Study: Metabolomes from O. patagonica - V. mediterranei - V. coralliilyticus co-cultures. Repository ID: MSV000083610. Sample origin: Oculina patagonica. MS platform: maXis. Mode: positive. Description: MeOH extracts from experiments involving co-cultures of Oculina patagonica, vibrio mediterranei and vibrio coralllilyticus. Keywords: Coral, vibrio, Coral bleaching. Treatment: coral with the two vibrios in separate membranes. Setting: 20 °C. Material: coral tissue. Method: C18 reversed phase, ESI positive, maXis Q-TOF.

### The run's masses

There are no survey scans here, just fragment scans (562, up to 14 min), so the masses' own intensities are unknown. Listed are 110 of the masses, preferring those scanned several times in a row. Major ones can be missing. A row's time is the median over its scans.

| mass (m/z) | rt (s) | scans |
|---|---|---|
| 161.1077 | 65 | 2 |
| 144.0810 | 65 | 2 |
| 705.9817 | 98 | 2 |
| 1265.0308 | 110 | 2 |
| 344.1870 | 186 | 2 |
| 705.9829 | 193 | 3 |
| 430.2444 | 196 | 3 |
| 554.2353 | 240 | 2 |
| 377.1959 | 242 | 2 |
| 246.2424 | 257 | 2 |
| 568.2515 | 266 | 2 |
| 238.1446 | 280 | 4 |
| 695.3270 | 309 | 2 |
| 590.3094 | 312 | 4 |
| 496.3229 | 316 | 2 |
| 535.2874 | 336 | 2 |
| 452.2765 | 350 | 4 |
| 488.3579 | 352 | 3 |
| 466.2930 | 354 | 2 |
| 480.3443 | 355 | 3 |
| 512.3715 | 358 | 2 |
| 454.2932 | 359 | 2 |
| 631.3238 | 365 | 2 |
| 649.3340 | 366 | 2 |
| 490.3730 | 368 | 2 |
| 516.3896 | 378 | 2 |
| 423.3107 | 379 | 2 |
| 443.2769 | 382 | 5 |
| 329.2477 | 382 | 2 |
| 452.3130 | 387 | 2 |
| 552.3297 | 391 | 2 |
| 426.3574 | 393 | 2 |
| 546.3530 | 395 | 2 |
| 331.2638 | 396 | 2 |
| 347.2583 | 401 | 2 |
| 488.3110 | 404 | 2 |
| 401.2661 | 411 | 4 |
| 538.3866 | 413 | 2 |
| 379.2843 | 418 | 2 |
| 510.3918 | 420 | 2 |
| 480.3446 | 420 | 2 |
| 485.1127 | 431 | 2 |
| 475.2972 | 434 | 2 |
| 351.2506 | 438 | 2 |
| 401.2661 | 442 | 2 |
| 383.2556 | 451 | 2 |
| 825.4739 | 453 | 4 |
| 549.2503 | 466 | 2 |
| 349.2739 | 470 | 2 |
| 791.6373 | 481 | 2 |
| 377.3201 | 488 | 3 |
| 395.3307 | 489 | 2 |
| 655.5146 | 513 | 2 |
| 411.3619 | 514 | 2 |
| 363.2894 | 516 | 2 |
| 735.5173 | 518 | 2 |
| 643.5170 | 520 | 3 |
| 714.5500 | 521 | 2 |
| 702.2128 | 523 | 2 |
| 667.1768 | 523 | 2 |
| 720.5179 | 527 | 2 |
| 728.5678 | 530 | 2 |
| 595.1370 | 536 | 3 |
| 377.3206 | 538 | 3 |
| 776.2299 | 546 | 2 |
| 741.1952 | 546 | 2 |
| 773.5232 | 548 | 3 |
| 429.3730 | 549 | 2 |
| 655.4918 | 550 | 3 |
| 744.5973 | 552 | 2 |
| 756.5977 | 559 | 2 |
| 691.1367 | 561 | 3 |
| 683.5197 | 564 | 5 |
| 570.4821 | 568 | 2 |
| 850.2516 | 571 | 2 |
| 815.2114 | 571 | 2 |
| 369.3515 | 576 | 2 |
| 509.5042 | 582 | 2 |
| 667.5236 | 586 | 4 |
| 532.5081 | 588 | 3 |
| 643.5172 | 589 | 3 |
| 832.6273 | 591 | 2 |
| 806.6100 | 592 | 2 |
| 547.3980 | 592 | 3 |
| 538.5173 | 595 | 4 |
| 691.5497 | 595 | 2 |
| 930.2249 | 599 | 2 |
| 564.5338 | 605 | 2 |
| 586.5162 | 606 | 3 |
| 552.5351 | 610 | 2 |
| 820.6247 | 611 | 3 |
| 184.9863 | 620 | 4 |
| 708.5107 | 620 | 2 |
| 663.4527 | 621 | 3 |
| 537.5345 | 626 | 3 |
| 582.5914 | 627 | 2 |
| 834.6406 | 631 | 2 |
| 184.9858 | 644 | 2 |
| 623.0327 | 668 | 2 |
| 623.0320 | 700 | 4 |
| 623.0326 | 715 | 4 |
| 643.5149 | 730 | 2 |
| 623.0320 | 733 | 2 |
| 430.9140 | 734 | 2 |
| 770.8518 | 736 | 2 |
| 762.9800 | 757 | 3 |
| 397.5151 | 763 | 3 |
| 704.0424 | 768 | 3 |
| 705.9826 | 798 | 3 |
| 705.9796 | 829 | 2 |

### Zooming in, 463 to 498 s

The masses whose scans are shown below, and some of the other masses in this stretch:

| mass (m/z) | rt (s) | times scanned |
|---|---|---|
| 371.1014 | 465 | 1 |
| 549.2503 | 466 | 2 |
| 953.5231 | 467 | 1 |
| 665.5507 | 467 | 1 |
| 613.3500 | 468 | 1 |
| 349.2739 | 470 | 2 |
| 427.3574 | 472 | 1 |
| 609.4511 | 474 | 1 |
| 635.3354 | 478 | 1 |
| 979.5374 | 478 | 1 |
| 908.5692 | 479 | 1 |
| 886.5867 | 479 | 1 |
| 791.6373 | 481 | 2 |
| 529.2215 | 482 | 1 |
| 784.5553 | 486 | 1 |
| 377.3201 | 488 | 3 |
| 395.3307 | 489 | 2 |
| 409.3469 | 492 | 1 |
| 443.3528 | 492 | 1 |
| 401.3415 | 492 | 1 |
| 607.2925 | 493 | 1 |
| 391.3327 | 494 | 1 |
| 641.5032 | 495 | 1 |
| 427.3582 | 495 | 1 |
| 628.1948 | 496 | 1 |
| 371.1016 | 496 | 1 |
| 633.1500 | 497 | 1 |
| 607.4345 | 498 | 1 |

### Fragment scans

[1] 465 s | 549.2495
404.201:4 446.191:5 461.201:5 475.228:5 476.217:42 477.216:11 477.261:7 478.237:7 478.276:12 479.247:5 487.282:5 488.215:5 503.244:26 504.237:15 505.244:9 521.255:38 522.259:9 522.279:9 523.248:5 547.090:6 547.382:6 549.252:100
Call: Likely formula C33H32N4O4 ([M+H]+, ion C33H33N4O4+). (p = 0.82). Likely class: Tetrapyrroles and derivatives. This scan alone may not settle the call.
Peak assignments: 549.252 C33H33N4O4+ (precursor); 521.255 C32H33N4O3+ (CO lost); 503.244 C32H31N4O2+ (CH2O2 lost); 479.247 C30H31N4O2+ (C3H2O2 lost); 478.237 C32H32NO3+ (CHN3O lost); 477.216 C31H29N2O3+ (C2H4N2O lost); 461.201 C29H25N4O2+ (C4H8O2 lost); 404.201 C29H26NO+
Candidates for C33H32N4O4 [M+H]+, with the chance of each: C=Cc1c(C)c2cc3nc4c5c6nc(cc7[nH]c(cc1[nH]2)c(C)c7CC)C(C)=C6C(=O)OC5(O)C(=O)CCC4C3C, p=0.29; C=CC1=C(C)c2cc3[nH]c(c4c5[nH]c(cc6nc(cc1n2)C(C)=C6CC)c(C)c5C(=O)OC4=O)C(CCC=O)C3C (in silico), p=0.03; not listed, p=0.68

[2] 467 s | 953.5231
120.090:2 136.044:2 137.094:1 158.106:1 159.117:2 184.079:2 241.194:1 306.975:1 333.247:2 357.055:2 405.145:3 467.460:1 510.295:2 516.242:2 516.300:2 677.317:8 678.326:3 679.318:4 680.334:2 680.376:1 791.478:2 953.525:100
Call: Losses from the precursor: C6H10O5 to 791.478. By mass alone: 159.117 C12H15+. No confident formula. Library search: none.

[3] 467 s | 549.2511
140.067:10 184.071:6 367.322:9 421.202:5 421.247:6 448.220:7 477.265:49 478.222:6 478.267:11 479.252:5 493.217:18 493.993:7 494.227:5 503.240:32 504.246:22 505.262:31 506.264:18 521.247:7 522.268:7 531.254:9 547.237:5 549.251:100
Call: Tentative composition C33H33N4O4+. This scan alone may not settle the call.

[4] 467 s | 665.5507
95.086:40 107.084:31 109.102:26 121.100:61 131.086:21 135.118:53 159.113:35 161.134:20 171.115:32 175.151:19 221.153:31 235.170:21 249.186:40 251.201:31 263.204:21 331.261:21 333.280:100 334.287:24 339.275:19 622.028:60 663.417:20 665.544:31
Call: Possibly a dimer of the ion at 333.280. By mass alone: 161.134 C12H17+, 135.118 C10H15+, 131.086 C10H11+, 109.102 C8H13+, 95.086 C7H11+. No confident formula. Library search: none.

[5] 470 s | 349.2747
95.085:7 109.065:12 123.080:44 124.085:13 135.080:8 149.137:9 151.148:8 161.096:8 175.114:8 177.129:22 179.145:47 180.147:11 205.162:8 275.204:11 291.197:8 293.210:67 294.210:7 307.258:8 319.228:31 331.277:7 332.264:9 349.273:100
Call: Ion formula C22H37O3+; adduct and structure open. This scan alone may not settle the call. (p = 0.96).
Peak assignments: 349.273 C22H37O3+ (precursor); 319.228 C20H31O3+ (C2H6 lost); 293.210 C18H29O3+ (C4H8 lost); 291.197 C18H27O3+ (C4H10 lost); 177.129 C12H17O+; 161.096 C11H13O+; 151.148 C11H19+; 135.080 C9H11O+; 123.080 C8H11O+; 109.065 C7H9O+; 95.085 C7H11+
Candidates for C22H36O3 [M+H]+, with the chance of each: 12,15-Epoxy-13,14-dimethyleicosa-10,12,14-trienoic acid, CCCCCc1oc(C=CCCCCCCCCC(=O)O)c(C)c1C, p=0.12; CCCC=Cc1oc(CCCCCCCCCCC(=O)O)c(C)c1C, p=0.08; 13-(5-pentylfuran-2-yl)tridec-8-enoic acid, CCCCCc1ccc(CCCCC=CCCCCCCC(=O)O)o1, p=0.03; not listed, p=0.77

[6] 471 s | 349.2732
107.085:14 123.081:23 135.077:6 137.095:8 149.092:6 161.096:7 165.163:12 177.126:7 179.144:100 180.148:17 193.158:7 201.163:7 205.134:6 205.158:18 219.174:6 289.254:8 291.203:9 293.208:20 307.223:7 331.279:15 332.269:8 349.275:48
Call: Tentative composition C22H37O3+. (p = 0.90).
Peak assignments: 349.275 C22H37O3+ (precursor); 289.254 C20H33O+ (C2H4O2 lost); 219.174 C15H23O+; 205.158 C14H21O+; 201.163 C15H21+; 193.158 C13H21O+; 179.144 C12H19O+; 165.163 C12H21+; 161.096 C11H13O+; 123.081 C8H11O+; 107.085 C8H11+
Candidates for C22H36O3 [M+H]+, with the chance of each: 12,15-Epoxy-13,14-dimethyleicosa-10,12,14-trienoic acid, CCCCCc1oc(C=CCCCCCCCCC(=O)O)c(C)c1C, p=0.14; CCCC=Cc1oc(CCCCCCCCCCC(=O)O)c(C)c1C, p=0.09; not listed, p=0.77

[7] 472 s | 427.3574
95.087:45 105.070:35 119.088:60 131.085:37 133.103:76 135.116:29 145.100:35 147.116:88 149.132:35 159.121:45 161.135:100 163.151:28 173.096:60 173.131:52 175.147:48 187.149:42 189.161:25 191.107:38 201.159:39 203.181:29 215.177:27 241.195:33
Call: Tentative composition C29H47O2+.

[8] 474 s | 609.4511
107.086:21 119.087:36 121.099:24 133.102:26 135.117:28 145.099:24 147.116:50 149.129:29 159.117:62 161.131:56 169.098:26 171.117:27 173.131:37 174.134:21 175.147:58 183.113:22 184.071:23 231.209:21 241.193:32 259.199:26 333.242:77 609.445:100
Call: By mass alone: 159.117 C12H15+, 135.117 C10H15+, 133.102 C10H13+, 107.086 C8H11+. Tentative formulas, best first: C37H62NaO5+ 0.12. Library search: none.

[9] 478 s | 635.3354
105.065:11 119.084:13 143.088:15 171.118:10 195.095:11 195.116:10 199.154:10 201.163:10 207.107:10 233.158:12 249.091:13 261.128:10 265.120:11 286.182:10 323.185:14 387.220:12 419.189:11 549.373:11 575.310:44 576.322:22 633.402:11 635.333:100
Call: By mass alone: 105.065 C3H9N2O2+. No confident formula. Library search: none.

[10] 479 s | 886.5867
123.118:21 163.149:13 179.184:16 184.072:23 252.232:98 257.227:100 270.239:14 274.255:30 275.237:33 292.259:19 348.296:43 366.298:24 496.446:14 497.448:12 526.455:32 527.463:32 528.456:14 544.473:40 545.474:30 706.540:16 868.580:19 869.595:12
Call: Losses from the precursor: H2O to 868.580. By mass alone: 163.149 C12H19+, 123.118 C9H15+. No confident formula. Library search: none.

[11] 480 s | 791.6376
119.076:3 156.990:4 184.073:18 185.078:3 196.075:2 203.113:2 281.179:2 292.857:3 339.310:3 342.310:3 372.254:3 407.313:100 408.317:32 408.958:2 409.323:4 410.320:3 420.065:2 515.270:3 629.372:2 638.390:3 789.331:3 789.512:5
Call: Tentative composition C46H88NaO8+. (p = 0.58)

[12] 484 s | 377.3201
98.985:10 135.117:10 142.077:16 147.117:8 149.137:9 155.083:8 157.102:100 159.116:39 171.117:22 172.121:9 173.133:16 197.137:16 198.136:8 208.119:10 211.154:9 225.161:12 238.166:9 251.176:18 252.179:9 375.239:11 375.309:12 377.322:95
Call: Ion formula C28H41+; adduct and structure open. This scan alone may not settle the call. (p = 0.90).
Peak assignments: 377.322 C28H41+ (precursor); 173.133 C13H17+; 171.117 C13H15+; 159.116 C12H15+; 157.102 C12H13+; 147.117 C11H15+; 135.117 C10H15+

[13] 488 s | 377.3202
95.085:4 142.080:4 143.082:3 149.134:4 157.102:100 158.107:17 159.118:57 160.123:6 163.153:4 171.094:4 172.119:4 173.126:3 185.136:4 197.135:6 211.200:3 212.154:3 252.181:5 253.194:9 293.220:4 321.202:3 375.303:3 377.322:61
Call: Ion formula C28H41+; adduct and structure open. This scan alone may not settle the call. (p = 0.90).
Peak assignments: 377.322 C28H41+ (precursor); 253.194 C19H25+; 159.118 C12H15+; 157.102 C12H13+; 149.134 C11H17+; 95.085 C7H11+

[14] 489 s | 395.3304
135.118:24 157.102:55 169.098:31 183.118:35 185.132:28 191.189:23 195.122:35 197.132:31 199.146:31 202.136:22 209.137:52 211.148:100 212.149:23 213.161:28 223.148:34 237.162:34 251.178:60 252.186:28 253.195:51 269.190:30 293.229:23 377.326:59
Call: Ion formula C28H43O+; adduct and structure open. (p = 1.00). Likely class: Steroids and steroid derivatives.
Peak assignments: 293.229 C22H29+; 269.190 C19H25O+; 253.195 C19H25+; 251.178 C19H23+; 223.148 C17H19+; 211.148 C16H19+; 197.132 C15H17+; 185.132 C14H17+; 183.118 C14H15+; 157.102 C12H13+; 135.118 C10H15+
Candidates, with the chance of each: Cerevisterol, CC(C)C(C)C=CC(C)C1CCC2C3=CC(O)C4(O)CC(O)CCC4(C)C3CCC21C as [M+H-2H2O]+, p=0.31; ergosta-5,7,22,24(28)-tetraen-3beta-ol, C=C(C=CC(C)C1CCC2C3=CC=C4CC(O)CCC4(C)C3CCC21C)C(C)C as [M+H]+, p=0.14; 2beta,3beta,12alpha-trihydroxyergosta-7,22-diene, CC(C)C(C)C=CC(C)C1CCC2C3=CCC4CC(O)C(O)CC4(C)C3CC(O)C21C as [M+H-2H2O]+, p=0.06; not listed, p=0.49

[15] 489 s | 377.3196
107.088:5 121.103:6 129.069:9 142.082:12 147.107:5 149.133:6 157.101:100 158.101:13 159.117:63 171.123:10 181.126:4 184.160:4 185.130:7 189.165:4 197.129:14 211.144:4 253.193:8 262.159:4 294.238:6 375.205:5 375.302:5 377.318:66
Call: Ion formula C28H41+; adduct and structure open. This scan alone may not settle the call. (p = 0.90).
Peak assignments: 377.318 C28H41+ (precursor); 253.193 C19H25+; 159.117 C12H15+; 157.101 C12H13+; 149.133 C11H17+; 129.069 C10H9+

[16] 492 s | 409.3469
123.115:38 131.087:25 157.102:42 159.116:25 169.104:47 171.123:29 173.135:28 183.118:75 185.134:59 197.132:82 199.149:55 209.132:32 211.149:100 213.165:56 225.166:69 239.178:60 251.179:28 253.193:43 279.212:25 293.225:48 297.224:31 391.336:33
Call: Tentative composition C29H45O+. (p = 0.81). Likely class: Steroids and steroid derivatives.
Peak assignments: 391.336 C29H43+ (H2O lost); 297.224 C21H29O+; 293.225 C22H29+; 279.212 C21H27+; 253.193 C19H25+; 251.179 C19H23+; 239.178 C18H23+; 225.166 C17H21+; 213.165 C16H21+; 211.149 C16H19+; 209.132 C16H17+; 199.149 C15H19+; 197.132 C15H17+; 183.118 C14H15+; 159.116 C12H15+; 157.102 C12H13+; 131.087 C10H11+

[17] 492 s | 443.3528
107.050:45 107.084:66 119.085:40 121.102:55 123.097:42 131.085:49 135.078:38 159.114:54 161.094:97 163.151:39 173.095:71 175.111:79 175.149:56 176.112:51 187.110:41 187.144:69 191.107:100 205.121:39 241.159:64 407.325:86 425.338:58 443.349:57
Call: Tentative composition C29H47O3+.

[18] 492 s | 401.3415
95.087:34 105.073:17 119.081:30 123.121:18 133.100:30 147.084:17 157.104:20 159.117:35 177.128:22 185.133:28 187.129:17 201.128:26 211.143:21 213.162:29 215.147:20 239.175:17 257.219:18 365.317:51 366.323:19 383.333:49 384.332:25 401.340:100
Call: Ion formula C27H45O2+; adduct and structure open. Some main peaks are unassigned, so the spectrum may be mixed.

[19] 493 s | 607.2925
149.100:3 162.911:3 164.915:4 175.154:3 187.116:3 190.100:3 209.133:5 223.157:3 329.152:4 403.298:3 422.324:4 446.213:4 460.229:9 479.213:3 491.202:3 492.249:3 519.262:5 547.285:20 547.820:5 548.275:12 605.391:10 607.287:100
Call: No confident formula. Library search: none.

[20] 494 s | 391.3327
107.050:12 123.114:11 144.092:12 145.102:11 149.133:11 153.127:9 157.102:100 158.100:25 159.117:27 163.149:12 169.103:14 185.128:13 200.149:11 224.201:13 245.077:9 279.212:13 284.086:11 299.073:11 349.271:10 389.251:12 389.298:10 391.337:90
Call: Tentative composition C29H43+. Another ion of the same compound would help confirm this. (p = 0.57).
Peak assignments: 391.337 C29H43+ (precursor); 279.212 C21H27+; 169.103 C13H13+; 163.149 C12H19+; 159.117 C12H15+; 157.102 C12H13+; 149.133 C11H17+; 145.102 C11H13+

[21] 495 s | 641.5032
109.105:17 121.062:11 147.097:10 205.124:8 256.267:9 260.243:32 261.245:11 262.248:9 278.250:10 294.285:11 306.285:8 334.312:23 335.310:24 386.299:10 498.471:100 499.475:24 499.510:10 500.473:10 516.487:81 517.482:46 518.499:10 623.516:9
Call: No confident formula. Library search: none.

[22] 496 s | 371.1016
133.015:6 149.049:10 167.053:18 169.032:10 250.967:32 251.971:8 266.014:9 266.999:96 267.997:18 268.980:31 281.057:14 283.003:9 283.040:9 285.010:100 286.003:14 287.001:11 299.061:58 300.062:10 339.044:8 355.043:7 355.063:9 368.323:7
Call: Likely siloxane background ion. (p = 0.95)

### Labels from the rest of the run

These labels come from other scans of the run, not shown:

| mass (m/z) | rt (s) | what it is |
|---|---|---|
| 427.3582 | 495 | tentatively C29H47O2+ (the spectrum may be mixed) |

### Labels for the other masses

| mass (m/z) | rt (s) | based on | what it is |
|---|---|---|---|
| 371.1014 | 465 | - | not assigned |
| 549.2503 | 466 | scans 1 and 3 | probably C33H32N4O4 [M+H]+ |
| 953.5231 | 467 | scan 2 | not assigned |
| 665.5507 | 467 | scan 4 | not assigned |
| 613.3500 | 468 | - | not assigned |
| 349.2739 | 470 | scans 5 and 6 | probably C22H37O3+ |
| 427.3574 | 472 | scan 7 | tentatively C29H47O2+ |
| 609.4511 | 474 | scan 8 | not assigned |
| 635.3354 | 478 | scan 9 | not assigned |
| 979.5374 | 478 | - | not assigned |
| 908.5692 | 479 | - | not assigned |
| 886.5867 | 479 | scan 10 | not assigned |
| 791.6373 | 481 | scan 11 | tentatively C46H88NaO8+ |
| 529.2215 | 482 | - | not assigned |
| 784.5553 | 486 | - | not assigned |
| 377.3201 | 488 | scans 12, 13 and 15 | probably C28H41+ |
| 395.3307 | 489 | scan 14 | C28H43O+ |
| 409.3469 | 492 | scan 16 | tentatively C29H45O+ |
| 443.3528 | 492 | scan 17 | tentatively C29H47O3+ |
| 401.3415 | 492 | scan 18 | probably C27H45O2+ (the spectrum may be mixed) |
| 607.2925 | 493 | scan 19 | not assigned |
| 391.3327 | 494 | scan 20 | tentatively C29H43+ |
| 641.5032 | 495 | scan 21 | not assigned |
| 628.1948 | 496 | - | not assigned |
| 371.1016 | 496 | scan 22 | probably a siloxane background ion |
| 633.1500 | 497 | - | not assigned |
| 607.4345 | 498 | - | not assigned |